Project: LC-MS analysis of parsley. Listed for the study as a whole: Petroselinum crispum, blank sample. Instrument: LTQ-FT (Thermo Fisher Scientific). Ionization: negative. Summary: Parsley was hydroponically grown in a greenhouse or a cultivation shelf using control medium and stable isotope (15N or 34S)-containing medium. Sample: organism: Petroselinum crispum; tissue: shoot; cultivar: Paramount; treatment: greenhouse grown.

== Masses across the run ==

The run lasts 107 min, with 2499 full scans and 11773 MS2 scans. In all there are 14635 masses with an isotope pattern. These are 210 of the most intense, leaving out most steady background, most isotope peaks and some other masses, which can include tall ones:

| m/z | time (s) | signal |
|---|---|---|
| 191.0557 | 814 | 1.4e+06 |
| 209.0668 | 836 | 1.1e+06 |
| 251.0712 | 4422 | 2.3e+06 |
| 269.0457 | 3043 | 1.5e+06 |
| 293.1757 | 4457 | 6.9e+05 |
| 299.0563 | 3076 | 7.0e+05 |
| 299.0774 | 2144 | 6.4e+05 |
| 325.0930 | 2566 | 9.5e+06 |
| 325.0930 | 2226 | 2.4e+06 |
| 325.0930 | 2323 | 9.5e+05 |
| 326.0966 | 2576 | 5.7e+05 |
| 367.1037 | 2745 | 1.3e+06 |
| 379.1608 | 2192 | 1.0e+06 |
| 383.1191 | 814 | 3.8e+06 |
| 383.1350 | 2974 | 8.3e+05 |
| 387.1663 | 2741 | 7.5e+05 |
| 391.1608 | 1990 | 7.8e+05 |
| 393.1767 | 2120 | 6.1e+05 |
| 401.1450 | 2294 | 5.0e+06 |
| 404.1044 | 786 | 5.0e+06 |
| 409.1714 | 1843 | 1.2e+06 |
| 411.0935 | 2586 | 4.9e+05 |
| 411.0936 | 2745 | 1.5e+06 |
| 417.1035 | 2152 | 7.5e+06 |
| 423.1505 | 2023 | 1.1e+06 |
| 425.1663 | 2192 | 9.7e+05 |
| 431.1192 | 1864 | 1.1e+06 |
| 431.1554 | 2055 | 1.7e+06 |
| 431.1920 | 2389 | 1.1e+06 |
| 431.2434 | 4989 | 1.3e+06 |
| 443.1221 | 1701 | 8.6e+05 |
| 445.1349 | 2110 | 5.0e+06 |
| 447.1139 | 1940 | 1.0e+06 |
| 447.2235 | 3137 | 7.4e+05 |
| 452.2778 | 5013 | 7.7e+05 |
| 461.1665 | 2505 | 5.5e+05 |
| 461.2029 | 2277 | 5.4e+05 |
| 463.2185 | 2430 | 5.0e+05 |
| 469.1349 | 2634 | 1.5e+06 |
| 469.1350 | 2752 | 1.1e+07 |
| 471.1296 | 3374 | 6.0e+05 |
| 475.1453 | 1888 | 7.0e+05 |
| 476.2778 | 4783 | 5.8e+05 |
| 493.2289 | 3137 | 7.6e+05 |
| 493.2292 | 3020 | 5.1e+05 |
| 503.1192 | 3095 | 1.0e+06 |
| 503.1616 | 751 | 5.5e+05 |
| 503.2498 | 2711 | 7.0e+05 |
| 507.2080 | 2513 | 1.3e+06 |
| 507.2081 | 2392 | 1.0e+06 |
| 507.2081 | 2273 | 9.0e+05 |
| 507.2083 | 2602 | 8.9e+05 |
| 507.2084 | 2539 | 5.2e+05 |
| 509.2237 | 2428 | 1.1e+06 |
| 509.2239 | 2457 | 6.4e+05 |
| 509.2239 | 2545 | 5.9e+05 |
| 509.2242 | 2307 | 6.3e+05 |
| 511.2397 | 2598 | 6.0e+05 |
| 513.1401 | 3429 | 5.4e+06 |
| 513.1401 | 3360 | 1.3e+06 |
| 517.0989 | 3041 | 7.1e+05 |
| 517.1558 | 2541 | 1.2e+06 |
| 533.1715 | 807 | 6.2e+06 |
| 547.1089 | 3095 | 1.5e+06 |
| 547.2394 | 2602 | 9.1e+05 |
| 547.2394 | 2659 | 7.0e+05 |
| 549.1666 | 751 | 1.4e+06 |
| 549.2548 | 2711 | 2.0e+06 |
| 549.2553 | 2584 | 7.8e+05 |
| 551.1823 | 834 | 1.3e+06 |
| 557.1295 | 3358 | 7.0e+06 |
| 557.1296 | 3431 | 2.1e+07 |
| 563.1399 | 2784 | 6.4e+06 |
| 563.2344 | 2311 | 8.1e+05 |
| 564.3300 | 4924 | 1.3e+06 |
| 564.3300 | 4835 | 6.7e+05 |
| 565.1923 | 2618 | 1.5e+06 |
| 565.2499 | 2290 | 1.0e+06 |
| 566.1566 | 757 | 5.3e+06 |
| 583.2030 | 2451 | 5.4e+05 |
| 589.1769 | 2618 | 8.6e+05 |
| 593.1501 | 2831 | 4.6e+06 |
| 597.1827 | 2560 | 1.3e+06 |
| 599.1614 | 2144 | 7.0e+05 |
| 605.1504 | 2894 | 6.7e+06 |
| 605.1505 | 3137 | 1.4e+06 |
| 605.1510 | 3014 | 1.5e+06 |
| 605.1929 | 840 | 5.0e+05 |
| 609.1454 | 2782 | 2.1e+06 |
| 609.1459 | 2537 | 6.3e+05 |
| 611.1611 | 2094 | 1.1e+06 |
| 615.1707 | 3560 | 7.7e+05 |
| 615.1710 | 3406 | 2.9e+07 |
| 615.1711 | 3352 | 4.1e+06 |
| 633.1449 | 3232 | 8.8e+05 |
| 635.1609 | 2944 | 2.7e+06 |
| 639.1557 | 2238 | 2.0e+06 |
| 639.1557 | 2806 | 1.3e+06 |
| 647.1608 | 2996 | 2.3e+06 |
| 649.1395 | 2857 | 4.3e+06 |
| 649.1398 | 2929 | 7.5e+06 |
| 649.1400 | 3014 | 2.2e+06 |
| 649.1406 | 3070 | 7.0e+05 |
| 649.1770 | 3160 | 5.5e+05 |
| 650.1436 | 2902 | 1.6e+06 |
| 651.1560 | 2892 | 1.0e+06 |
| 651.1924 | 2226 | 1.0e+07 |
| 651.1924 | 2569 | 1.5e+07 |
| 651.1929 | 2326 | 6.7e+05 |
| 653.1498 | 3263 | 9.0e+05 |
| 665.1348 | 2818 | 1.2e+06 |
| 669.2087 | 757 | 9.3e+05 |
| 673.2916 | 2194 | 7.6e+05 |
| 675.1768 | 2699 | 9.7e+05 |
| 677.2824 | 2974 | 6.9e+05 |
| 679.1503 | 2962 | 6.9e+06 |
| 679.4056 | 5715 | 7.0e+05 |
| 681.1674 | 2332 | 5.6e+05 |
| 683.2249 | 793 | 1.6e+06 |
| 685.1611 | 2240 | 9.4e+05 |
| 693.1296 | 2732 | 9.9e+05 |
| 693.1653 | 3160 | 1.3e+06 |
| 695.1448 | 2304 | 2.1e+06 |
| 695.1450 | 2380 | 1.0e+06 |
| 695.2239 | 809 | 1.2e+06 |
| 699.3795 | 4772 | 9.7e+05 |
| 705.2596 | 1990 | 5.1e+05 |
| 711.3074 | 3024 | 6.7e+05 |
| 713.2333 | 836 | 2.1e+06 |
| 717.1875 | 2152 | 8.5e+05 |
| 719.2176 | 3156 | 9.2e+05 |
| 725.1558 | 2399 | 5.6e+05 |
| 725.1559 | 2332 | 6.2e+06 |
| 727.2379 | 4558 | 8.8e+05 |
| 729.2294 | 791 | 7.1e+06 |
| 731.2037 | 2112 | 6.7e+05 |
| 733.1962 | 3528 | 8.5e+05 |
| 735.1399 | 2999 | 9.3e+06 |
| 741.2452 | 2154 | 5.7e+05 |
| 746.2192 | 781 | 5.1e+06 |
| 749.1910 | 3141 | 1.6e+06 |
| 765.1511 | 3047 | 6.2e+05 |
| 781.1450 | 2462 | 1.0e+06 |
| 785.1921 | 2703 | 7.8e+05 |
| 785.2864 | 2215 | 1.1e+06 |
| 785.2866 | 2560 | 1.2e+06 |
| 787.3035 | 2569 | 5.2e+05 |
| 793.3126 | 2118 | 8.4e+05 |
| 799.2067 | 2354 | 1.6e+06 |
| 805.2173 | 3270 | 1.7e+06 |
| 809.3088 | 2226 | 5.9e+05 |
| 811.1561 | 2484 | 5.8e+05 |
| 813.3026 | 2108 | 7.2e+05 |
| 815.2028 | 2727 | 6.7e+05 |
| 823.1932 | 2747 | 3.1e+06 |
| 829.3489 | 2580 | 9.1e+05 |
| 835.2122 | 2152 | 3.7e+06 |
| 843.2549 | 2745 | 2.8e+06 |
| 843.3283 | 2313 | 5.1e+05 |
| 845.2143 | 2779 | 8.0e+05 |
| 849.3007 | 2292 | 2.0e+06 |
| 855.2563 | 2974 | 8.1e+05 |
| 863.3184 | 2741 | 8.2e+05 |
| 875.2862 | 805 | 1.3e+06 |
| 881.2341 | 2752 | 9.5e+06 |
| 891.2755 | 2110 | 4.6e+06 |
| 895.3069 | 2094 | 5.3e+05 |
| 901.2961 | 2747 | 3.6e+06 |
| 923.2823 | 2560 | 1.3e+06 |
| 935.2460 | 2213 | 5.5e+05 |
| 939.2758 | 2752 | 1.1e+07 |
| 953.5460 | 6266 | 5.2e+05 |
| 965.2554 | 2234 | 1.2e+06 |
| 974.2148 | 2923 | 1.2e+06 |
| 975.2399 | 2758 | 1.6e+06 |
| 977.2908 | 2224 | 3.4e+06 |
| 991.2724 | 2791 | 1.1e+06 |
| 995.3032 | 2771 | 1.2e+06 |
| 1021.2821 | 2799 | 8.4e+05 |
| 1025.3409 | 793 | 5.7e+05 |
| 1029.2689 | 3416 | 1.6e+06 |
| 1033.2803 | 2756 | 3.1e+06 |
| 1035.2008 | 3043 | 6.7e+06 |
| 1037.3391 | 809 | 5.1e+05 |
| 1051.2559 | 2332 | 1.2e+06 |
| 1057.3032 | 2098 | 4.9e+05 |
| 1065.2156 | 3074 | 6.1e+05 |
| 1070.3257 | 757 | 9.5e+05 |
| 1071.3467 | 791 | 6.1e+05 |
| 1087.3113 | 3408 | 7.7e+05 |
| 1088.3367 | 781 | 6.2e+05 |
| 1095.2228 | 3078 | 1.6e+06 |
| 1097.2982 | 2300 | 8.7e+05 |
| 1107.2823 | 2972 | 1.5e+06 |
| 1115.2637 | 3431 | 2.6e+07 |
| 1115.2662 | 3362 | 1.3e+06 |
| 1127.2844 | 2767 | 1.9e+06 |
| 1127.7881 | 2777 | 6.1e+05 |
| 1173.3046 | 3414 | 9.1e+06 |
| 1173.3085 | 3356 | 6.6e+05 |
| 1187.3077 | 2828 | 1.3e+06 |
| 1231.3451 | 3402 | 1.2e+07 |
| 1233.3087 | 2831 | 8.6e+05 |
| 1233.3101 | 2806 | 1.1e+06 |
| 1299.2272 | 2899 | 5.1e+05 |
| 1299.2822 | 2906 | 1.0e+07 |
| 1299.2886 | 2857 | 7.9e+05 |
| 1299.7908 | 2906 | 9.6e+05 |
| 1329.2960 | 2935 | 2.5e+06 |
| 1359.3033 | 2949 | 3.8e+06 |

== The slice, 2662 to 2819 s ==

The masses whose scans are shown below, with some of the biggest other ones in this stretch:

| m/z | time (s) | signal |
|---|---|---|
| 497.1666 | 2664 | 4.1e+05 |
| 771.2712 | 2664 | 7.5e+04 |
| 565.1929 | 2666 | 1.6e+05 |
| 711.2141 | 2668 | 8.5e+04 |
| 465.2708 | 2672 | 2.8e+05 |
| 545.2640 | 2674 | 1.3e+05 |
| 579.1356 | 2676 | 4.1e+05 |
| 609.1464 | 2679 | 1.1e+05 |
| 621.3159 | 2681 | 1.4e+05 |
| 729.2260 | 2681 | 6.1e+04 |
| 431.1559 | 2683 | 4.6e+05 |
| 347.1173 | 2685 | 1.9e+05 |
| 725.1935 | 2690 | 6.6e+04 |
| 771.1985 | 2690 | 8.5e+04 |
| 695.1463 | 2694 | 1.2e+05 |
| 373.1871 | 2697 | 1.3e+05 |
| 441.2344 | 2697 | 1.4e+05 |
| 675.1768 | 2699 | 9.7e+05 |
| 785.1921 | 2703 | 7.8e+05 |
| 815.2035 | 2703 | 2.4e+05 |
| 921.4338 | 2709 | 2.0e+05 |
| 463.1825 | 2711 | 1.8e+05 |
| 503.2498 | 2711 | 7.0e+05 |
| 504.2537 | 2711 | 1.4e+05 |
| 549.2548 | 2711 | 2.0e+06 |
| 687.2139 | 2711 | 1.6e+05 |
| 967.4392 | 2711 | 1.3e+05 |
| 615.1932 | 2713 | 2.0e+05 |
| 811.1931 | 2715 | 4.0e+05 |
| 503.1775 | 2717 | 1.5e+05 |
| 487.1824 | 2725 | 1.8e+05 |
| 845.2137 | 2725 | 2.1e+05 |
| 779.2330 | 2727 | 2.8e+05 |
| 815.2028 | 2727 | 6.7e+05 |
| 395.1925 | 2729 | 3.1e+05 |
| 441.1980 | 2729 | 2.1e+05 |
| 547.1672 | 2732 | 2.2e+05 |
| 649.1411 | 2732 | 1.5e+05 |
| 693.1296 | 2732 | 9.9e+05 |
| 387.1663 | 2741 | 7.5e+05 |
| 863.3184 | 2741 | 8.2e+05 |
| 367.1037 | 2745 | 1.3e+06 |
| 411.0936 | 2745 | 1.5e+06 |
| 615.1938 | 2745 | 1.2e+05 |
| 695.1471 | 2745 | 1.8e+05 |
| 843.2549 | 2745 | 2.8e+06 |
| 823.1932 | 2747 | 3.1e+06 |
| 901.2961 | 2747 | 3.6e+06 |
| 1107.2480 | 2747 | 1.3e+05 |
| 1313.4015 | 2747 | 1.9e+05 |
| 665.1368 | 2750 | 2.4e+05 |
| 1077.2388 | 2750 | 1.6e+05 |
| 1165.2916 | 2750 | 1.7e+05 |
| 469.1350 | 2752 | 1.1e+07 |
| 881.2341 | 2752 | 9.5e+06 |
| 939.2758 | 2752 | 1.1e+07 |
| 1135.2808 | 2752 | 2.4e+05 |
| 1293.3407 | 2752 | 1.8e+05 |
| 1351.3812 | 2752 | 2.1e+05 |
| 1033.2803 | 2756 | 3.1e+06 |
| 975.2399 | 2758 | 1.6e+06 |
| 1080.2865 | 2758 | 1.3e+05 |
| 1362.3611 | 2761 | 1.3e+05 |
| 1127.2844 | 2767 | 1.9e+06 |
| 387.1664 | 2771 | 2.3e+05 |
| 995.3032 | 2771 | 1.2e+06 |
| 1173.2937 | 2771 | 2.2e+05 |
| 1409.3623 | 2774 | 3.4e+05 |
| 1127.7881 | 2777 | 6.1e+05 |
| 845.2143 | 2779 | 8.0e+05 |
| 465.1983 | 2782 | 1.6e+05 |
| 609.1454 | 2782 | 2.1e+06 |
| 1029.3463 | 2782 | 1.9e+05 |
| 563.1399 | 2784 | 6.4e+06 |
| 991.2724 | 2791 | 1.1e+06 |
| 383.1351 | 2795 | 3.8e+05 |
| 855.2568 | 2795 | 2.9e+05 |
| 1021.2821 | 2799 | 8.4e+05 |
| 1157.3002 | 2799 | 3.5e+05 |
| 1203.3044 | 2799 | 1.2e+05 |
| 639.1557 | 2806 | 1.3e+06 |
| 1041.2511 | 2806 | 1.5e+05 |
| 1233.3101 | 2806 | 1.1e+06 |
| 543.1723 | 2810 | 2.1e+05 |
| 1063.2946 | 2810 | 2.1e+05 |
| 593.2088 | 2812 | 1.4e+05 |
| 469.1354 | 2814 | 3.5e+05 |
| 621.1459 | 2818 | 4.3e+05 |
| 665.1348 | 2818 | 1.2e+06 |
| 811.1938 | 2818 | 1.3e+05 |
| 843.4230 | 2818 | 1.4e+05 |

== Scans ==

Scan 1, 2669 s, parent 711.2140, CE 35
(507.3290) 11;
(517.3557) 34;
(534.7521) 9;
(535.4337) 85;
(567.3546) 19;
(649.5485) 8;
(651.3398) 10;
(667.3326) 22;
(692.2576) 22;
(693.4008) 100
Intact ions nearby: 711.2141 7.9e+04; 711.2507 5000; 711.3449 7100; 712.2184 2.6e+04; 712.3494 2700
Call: Tentative composition C32H39O18-. Some main peaks are unassigned, so the spectrum may be mixed.

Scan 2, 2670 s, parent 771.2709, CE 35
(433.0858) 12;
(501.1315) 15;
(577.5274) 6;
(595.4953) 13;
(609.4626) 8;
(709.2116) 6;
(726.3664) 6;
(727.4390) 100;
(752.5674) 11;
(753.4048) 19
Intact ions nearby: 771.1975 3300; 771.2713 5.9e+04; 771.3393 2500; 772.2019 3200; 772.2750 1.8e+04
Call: Tentative composition C35H47O19-. Some main peaks are unassigned, so the spectrum may be mixed.

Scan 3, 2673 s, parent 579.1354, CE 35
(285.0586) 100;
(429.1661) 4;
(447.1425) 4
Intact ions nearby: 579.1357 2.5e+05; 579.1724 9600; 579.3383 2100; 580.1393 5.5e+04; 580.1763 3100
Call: Tentative composition C26H27O15-. A better scan would help confirm this. Some main peaks are unassigned, so the spectrum may be mixed.

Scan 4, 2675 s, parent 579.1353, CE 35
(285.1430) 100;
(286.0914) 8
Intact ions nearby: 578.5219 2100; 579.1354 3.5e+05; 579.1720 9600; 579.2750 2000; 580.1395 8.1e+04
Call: The ion is C26H27O15-. A better scan would help confirm this. Some main peaks are unassigned, so the spectrum may be mixed.

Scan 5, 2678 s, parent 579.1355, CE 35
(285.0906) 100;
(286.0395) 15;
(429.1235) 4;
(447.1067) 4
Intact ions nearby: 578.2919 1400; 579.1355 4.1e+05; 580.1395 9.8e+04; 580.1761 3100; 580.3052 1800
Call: The ion is C26H27O15-. A better scan would help confirm this.

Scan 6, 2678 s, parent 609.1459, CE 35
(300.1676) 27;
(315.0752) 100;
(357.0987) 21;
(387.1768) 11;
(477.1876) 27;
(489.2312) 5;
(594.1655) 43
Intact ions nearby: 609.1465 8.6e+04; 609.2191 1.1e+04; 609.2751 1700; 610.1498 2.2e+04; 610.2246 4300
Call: Tentative composition C27H29O16-. A better scan would help confirm this.

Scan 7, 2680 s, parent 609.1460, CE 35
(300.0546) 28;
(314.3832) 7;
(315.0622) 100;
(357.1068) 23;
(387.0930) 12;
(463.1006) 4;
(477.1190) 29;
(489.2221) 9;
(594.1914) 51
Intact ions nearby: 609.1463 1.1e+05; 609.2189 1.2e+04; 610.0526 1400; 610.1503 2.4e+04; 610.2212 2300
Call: Tentative composition C27H29O16-. A better scan would help confirm this. Some main peaks are unassigned, so the spectrum may be mixed.

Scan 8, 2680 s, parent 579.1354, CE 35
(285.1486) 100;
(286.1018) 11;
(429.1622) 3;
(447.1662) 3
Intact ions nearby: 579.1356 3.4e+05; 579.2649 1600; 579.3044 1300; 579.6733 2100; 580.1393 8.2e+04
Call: The ion is C26H27O15-. A better scan would help confirm this. (p = 0.92)

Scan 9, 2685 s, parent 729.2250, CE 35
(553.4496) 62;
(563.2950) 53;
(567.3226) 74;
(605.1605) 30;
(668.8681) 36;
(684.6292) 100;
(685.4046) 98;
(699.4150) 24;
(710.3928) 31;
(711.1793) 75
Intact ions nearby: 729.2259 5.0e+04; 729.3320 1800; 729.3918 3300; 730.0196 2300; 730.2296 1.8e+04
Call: Tentative composition C32H41O19-. Some main peaks are unassigned, so the spectrum may be mixed.

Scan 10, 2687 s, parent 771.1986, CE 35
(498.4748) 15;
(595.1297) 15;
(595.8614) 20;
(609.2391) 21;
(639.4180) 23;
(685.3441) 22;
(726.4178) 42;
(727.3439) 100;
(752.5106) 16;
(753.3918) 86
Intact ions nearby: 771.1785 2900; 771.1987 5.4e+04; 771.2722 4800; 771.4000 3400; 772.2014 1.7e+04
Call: Tentative composition C33H39O21-. Some main peaks are unassigned, so the spectrum may be mixed.

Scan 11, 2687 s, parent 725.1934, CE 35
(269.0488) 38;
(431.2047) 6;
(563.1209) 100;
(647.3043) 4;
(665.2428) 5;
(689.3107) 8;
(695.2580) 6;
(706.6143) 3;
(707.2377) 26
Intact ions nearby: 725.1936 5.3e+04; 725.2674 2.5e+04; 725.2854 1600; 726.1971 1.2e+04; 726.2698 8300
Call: Tentative composition C32H37O19-. Another ion of the same compound would help confirm this. (p = 0.77)

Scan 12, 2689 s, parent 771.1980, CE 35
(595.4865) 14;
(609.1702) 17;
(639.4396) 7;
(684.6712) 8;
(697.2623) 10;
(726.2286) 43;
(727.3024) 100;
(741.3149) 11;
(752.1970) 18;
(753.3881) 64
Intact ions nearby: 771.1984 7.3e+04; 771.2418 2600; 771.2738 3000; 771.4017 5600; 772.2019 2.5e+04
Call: Tentative composition C33H39O21-. Some main peaks are unassigned, so the spectrum may be mixed.

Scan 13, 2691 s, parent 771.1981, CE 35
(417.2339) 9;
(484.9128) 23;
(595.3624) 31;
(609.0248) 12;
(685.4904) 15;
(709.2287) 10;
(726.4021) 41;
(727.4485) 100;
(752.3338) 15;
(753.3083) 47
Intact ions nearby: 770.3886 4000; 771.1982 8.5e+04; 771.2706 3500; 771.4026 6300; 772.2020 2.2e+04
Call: Tentative composition C33H39O21-. A better scan would help confirm this. Some main peaks are unassigned, so the spectrum may be mixed.

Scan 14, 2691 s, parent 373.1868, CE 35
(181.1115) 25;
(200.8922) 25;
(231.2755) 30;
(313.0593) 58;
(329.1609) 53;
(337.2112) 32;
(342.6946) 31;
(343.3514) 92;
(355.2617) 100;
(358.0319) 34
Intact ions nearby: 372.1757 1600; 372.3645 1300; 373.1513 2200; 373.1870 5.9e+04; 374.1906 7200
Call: Tentative composition C18H29O8-. Some main peaks are unassigned, so the spectrum may be mixed.

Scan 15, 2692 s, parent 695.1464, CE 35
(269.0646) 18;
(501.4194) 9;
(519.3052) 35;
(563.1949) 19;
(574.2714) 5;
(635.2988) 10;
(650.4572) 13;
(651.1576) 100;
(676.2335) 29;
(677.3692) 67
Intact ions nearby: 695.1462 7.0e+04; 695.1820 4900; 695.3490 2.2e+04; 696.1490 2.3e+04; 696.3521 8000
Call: Neutral losses: CO2 to 651.1576. Tentative composition C30H31O19-. Some main peaks are unassigned, so the spectrum may be mixed.

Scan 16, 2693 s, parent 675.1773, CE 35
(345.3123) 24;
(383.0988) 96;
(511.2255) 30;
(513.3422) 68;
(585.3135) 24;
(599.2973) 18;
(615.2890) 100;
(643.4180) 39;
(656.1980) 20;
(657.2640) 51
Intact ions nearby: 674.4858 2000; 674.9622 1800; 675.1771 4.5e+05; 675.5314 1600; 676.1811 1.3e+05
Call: Tentative composition C28H35O19-. Some main peaks are unassigned, so the spectrum may be mixed.

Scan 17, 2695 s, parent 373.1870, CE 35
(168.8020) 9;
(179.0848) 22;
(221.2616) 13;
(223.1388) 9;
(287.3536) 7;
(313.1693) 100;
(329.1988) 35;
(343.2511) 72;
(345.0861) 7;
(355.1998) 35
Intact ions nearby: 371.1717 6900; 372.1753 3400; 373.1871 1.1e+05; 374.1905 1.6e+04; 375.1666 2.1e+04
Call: Tentative composition C18H29O8-. Some main peaks are unassigned, so the spectrum may be mixed.

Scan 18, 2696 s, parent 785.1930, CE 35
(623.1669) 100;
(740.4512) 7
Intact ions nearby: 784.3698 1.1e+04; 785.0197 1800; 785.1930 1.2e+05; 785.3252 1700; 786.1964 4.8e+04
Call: The ion is C37H37O19-. A better scan would help confirm this.

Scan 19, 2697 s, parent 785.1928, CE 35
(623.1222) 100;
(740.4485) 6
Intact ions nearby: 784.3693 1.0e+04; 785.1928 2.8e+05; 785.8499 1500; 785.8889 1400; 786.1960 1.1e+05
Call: Tentative composition C37H37O19-. (p = 0.89) Class: Flavonoids.

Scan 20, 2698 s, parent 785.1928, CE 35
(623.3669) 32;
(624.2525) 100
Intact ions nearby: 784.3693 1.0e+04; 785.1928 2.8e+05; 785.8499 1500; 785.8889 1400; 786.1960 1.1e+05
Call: Tentative composition C37H37O19-. A better scan would help confirm this. Some main peaks are unassigned, so the spectrum may be mixed.

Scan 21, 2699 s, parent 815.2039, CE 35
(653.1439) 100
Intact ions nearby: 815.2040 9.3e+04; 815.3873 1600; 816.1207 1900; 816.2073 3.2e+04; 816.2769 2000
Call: Tentative composition C38H39O20-. A better scan would help confirm this. Some main peaks are unassigned, so the spectrum may be mixed.

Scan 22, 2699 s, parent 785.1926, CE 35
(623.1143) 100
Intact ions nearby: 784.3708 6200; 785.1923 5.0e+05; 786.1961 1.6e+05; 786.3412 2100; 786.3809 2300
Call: The ion is C37H37O19-. A better scan would help confirm this.

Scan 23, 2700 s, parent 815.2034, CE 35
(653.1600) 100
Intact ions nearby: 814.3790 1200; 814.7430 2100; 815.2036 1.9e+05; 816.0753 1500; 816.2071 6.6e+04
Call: Tentative composition C38H39O20-. A better scan would help confirm this.

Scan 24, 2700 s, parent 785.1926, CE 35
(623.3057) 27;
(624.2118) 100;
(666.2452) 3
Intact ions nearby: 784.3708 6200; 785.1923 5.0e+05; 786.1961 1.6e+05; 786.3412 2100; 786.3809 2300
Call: The ion is C37H37O19-. A better scan would help confirm this. Some main peaks are unassigned, so the spectrum may be mixed.

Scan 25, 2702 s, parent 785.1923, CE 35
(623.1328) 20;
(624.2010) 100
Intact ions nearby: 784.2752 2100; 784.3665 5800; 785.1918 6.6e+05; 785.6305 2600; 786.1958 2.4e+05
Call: Tentative composition C37H37O19-. A better scan would help confirm this. (p = 0.85)

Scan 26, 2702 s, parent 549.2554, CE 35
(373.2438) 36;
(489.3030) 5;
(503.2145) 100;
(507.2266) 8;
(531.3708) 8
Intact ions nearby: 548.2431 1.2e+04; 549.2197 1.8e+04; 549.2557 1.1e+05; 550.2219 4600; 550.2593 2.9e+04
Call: Neutral losses: C2H6O to 503.2145. Tentative composition C25H41O13-. A better scan would help confirm this. (p = 0.88)

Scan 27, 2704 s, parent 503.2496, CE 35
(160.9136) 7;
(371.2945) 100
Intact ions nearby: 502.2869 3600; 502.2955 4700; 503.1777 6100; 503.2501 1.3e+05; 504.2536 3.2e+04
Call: Tentative composition C24H39O11-. Another ion of the same compound would help confirm this. Some main peaks are unassigned, so the spectrum may be mixed.

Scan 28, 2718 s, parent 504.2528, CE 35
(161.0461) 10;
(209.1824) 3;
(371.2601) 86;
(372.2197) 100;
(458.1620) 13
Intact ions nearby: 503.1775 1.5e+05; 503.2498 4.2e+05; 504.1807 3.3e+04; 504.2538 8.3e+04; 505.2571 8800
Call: Candidate ion formulas, none certain: C26H38N3O5S-, score 0.36. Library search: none.

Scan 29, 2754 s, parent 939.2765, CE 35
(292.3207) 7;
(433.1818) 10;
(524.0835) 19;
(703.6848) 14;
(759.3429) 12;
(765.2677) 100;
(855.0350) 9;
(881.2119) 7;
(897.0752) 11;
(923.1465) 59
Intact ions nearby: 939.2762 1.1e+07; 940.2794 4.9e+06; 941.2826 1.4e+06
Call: Tentative composition C42H51O24-. A better scan would help confirm this.

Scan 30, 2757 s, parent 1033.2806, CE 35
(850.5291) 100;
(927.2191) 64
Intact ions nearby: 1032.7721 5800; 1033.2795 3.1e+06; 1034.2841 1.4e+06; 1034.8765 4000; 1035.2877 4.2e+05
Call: Tentative composition C47H53O26-. A better scan would help confirm this. Some main peaks are unassigned, so the spectrum may be mixed.

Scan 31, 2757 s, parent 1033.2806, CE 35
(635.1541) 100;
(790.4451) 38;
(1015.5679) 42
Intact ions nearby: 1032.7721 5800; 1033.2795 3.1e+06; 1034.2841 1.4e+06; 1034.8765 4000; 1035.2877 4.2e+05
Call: Tentative composition C47H53O26-. A better scan would help confirm this. (p = 0.70)

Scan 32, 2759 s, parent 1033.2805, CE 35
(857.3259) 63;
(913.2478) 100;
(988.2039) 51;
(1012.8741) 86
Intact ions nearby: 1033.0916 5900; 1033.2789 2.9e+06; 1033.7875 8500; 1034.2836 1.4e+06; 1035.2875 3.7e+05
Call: Tentative composition C47H53O26-. A better scan would help confirm this.

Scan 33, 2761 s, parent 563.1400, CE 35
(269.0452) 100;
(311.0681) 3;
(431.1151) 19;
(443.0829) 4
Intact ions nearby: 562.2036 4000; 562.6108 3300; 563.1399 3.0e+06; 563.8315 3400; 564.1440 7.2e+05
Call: C26H27O14-; most likely C26H28O14 as [M-H]-. No structure assigned. (p = 0.76).
Possible structures for C26H28O14 [M-H]- (probability): Apiin, O=c1cc(-c2ccc(O)cc2)oc2cc(OC3OC(CO)C(O)C(O)C3OC3OCC(O)(CO)C3O)cc(O)c12 0.26; O=c1cc(-c2ccc(O)cc2)oc2cc(OC3OC(CO)C(OC4OCC(O)(CO)C4O)C(O)C3O)cc(O)c12 0.07; O=c1cc(-c2ccc(OC3OC(CO)C(OC4OC(CO)C(O)C4O)C(O)C3O)cc2)oc2cc(O)cc(O)c12 0.06; lucidin 3-O-beta-primveroside, O=C1c2ccccc2C(=O)c2c1cc(OC1OC(COC3OCC(O)C(O)C3O)C(O)C(O)C1O)c(CO)c2O 0.05; O=c1cc(-c2ccc(O)cc2)oc2cc(OC3OC(CO)C(O)C(O)C3OC3OCC(O)C(O)C3O)cc(O)c12 0.04; something else 0.52

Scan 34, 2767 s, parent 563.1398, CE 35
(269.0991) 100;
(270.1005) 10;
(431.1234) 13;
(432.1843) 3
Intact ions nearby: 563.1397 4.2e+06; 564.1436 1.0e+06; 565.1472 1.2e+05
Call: The ion is C26H27O14-. A better scan would help confirm this.

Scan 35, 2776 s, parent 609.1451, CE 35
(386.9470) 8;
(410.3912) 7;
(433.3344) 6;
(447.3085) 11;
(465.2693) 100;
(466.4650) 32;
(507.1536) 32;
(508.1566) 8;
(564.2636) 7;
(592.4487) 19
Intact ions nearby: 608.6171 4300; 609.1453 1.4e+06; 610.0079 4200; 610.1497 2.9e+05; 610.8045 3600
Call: This mass peaks at the same time as that of scan 33, and the two masses fit one molecule, C26H28O14, as [M-H]- there and [M+HCOO]- here. The ion is then C27H29O16-.

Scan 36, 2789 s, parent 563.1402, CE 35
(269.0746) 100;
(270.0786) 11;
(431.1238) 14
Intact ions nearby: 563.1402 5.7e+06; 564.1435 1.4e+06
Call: Tentative composition C26H27O14-. A better scan would help confirm this. Some main peaks are unassigned, so the spectrum may be mixed.

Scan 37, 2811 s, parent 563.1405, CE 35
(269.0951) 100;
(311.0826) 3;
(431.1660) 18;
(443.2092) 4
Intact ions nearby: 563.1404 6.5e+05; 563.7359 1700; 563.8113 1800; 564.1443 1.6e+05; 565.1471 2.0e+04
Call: The ion is C26H27O14-. A better scan would help confirm this.

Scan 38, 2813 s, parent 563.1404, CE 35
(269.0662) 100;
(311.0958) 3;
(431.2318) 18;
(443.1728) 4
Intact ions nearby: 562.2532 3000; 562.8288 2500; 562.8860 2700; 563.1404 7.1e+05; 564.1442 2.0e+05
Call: Tentative composition C26H27O14-. (p = 0.68).
Possible structures for C26H28O14 [M-H]- (probability): Apiin, O=c1cc(-c2ccc(O)cc2)oc2cc(OC3OC(CO)C(O)C(O)C3OC3OCC(O)(CO)C3O)cc(O)c12 0.07; Schaftoside, O=c1cc(-c2ccc(O)cc2)oc2c(C3OCC(O)C(O)C3O)c(O)c(C3OC(CO)C(O)C(O)C3O)c(O)c12 0.03; something else 0.90

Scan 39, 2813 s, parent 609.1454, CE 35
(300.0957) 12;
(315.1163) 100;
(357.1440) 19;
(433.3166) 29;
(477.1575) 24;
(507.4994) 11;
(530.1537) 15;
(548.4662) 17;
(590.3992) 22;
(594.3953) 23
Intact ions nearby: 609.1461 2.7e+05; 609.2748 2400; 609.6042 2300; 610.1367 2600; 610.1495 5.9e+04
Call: This mass peaks at the same time as that of scan 33, and the two masses fit one molecule, C26H28O14, as [M-H]- there and [M+HCOO]- here. The ion is then C27H29O16-.

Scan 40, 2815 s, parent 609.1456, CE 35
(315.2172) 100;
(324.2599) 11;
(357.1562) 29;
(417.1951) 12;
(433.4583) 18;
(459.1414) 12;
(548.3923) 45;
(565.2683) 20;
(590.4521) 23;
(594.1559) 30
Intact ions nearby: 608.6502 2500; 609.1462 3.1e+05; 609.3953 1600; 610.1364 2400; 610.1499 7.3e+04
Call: This mass peaks at the same time as that of scan 33, and together they fit one molecule, C26H28O14, as [M-H]- there and [M+HCOO]- here. That would make the ion C27H29O16-.

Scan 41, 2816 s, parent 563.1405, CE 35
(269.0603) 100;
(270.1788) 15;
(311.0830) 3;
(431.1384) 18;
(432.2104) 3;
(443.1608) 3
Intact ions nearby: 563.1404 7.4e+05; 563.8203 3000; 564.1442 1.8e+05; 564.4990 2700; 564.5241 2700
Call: The ion is C26H27O14-. A better scan would help confirm this. (p = 0.97).
Possible structures for C26H28O14 [M-H]- (probability): Apiin, O=c1cc(-c2ccc(O)cc2)oc2cc(OC3OC(CO)C(O)C(O)C3OC3OCC(O)(CO)C3O)cc(O)c12 0.23; O=c1cc(-c2ccc(O)cc2)oc2cc(OC3OC(CO)C(OC4OCC(O)(CO)C4O)C(O)C3O)cc(O)c12 0.06; O=c1cc(-c2ccc(OC3OC(CO)C(OC4OC(CO)C(O)C4O)C(O)C3O)cc2)oc2cc(O)cc(O)c12 0.04; O=c1cc(OC2OC(CO)C(O)C(O)C2OC2OCC(O)(CO)C2O)cc2oc(-c3ccc(O)cc3)cc(O)c1-2 0.04; O=c1cc(-c2ccc(O)cc2)oc2cc(OC3OC(CO)C(O)C(O)C3OC3OCC(O)C(O)C3O)cc(O)c12 0.04; something else 0.59

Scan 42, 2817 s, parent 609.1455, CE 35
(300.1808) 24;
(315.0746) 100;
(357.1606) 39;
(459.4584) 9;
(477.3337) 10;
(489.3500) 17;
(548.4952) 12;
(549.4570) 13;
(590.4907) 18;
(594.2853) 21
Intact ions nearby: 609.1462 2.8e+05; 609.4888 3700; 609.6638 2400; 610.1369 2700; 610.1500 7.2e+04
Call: This mass peaks at the same time as that of scan 33, and together they fit one molecule, C26H28O14, as [M-H]- there and [M+HCOO]- here. That would make the ion C27H29O16-.

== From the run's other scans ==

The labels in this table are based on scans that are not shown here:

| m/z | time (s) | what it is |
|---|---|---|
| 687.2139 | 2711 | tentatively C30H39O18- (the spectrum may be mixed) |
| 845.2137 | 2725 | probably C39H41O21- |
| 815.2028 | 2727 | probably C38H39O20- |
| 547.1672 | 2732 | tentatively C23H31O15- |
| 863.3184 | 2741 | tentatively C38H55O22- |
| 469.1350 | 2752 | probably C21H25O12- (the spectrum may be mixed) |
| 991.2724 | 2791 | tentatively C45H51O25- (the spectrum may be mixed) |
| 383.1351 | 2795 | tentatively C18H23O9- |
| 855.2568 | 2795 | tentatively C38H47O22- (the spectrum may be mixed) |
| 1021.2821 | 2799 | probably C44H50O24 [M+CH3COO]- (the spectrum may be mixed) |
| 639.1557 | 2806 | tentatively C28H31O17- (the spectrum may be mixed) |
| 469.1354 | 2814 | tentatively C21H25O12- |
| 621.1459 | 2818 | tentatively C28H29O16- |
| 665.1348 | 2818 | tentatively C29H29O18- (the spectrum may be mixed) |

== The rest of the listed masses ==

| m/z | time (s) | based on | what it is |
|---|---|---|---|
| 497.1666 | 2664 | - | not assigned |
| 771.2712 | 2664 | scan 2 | tentatively C35H47O19- (the spectrum may be mixed) |
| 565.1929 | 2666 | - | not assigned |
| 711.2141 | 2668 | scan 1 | tentatively C32H39O18- (the spectrum may be mixed) |
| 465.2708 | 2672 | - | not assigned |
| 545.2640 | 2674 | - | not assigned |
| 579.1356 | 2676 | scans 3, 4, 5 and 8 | tentatively C26H27O15- (the spectrum may be mixed) |
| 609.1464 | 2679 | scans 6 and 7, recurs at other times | tentatively C27H29O16- (perhaps background, or a peak's tail) |
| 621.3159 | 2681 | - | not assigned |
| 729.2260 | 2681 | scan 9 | tentatively C32H41O19- (the spectrum may be mixed) |
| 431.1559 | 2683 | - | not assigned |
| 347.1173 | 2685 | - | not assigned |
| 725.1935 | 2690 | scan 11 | tentatively C32H37O19- |
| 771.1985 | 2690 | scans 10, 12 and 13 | tentatively C33H39O21- (the spectrum may be mixed) |
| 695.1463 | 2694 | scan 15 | tentatively C30H31O19- (the spectrum may be mixed) |
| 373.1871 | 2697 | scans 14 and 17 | tentatively C18H29O8- (the spectrum may be mixed) |
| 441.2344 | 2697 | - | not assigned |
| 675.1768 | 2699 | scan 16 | tentatively C28H35O19- (the spectrum may be mixed) |
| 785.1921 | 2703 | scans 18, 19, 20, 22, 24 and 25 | probably C37H37O19- |
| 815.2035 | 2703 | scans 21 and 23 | tentatively C38H39O20- (the spectrum may be mixed) |
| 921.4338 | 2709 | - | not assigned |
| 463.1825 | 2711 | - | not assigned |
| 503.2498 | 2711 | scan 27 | tentatively C24H39O11- (the spectrum may be mixed) |
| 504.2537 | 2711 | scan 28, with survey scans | probably an isotope peak of 503.2498 |
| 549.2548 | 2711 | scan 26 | tentatively C25H41O13- |
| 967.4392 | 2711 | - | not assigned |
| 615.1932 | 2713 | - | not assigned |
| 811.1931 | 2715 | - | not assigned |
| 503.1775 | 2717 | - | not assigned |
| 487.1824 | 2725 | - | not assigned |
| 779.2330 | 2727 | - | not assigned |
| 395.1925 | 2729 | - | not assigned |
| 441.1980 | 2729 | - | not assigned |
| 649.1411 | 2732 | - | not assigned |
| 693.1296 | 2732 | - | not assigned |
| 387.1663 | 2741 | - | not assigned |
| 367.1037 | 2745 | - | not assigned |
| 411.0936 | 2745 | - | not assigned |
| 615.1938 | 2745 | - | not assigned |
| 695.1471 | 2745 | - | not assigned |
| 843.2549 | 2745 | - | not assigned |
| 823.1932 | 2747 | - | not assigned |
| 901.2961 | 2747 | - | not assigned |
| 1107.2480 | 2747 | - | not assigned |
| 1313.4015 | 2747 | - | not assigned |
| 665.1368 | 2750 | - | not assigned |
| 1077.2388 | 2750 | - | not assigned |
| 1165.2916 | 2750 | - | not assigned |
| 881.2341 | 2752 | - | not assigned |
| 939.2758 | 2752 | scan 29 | tentatively C42H51O24- |
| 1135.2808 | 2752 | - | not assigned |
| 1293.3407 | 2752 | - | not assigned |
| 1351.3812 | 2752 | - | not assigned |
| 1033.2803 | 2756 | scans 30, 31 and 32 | tentatively C47H53O26- (the spectrum may be mixed) |
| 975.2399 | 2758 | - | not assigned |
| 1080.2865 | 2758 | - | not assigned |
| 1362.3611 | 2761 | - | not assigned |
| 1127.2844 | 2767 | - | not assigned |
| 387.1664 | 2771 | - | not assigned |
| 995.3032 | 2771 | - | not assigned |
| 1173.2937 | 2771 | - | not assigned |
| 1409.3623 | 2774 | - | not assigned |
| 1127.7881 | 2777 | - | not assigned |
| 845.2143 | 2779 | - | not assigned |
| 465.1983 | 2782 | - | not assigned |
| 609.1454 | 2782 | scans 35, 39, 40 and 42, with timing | probably [M+HCOO]- of the molecule that gives 563.1399 (C26H28O14) |
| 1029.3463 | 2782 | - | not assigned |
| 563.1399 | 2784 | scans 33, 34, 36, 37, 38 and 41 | probably C26H28O14 [M-H]- |
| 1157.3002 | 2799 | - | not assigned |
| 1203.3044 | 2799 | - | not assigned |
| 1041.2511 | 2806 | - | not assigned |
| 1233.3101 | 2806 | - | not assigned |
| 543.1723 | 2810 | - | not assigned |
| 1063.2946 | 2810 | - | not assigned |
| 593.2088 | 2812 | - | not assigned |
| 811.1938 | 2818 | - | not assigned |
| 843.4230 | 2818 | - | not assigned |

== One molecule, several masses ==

- At 2784 s, 2 masses probably come from one molecule, C26H28O14: 563.1399 [M-H]- and 609.1454 [M+HCOO]-.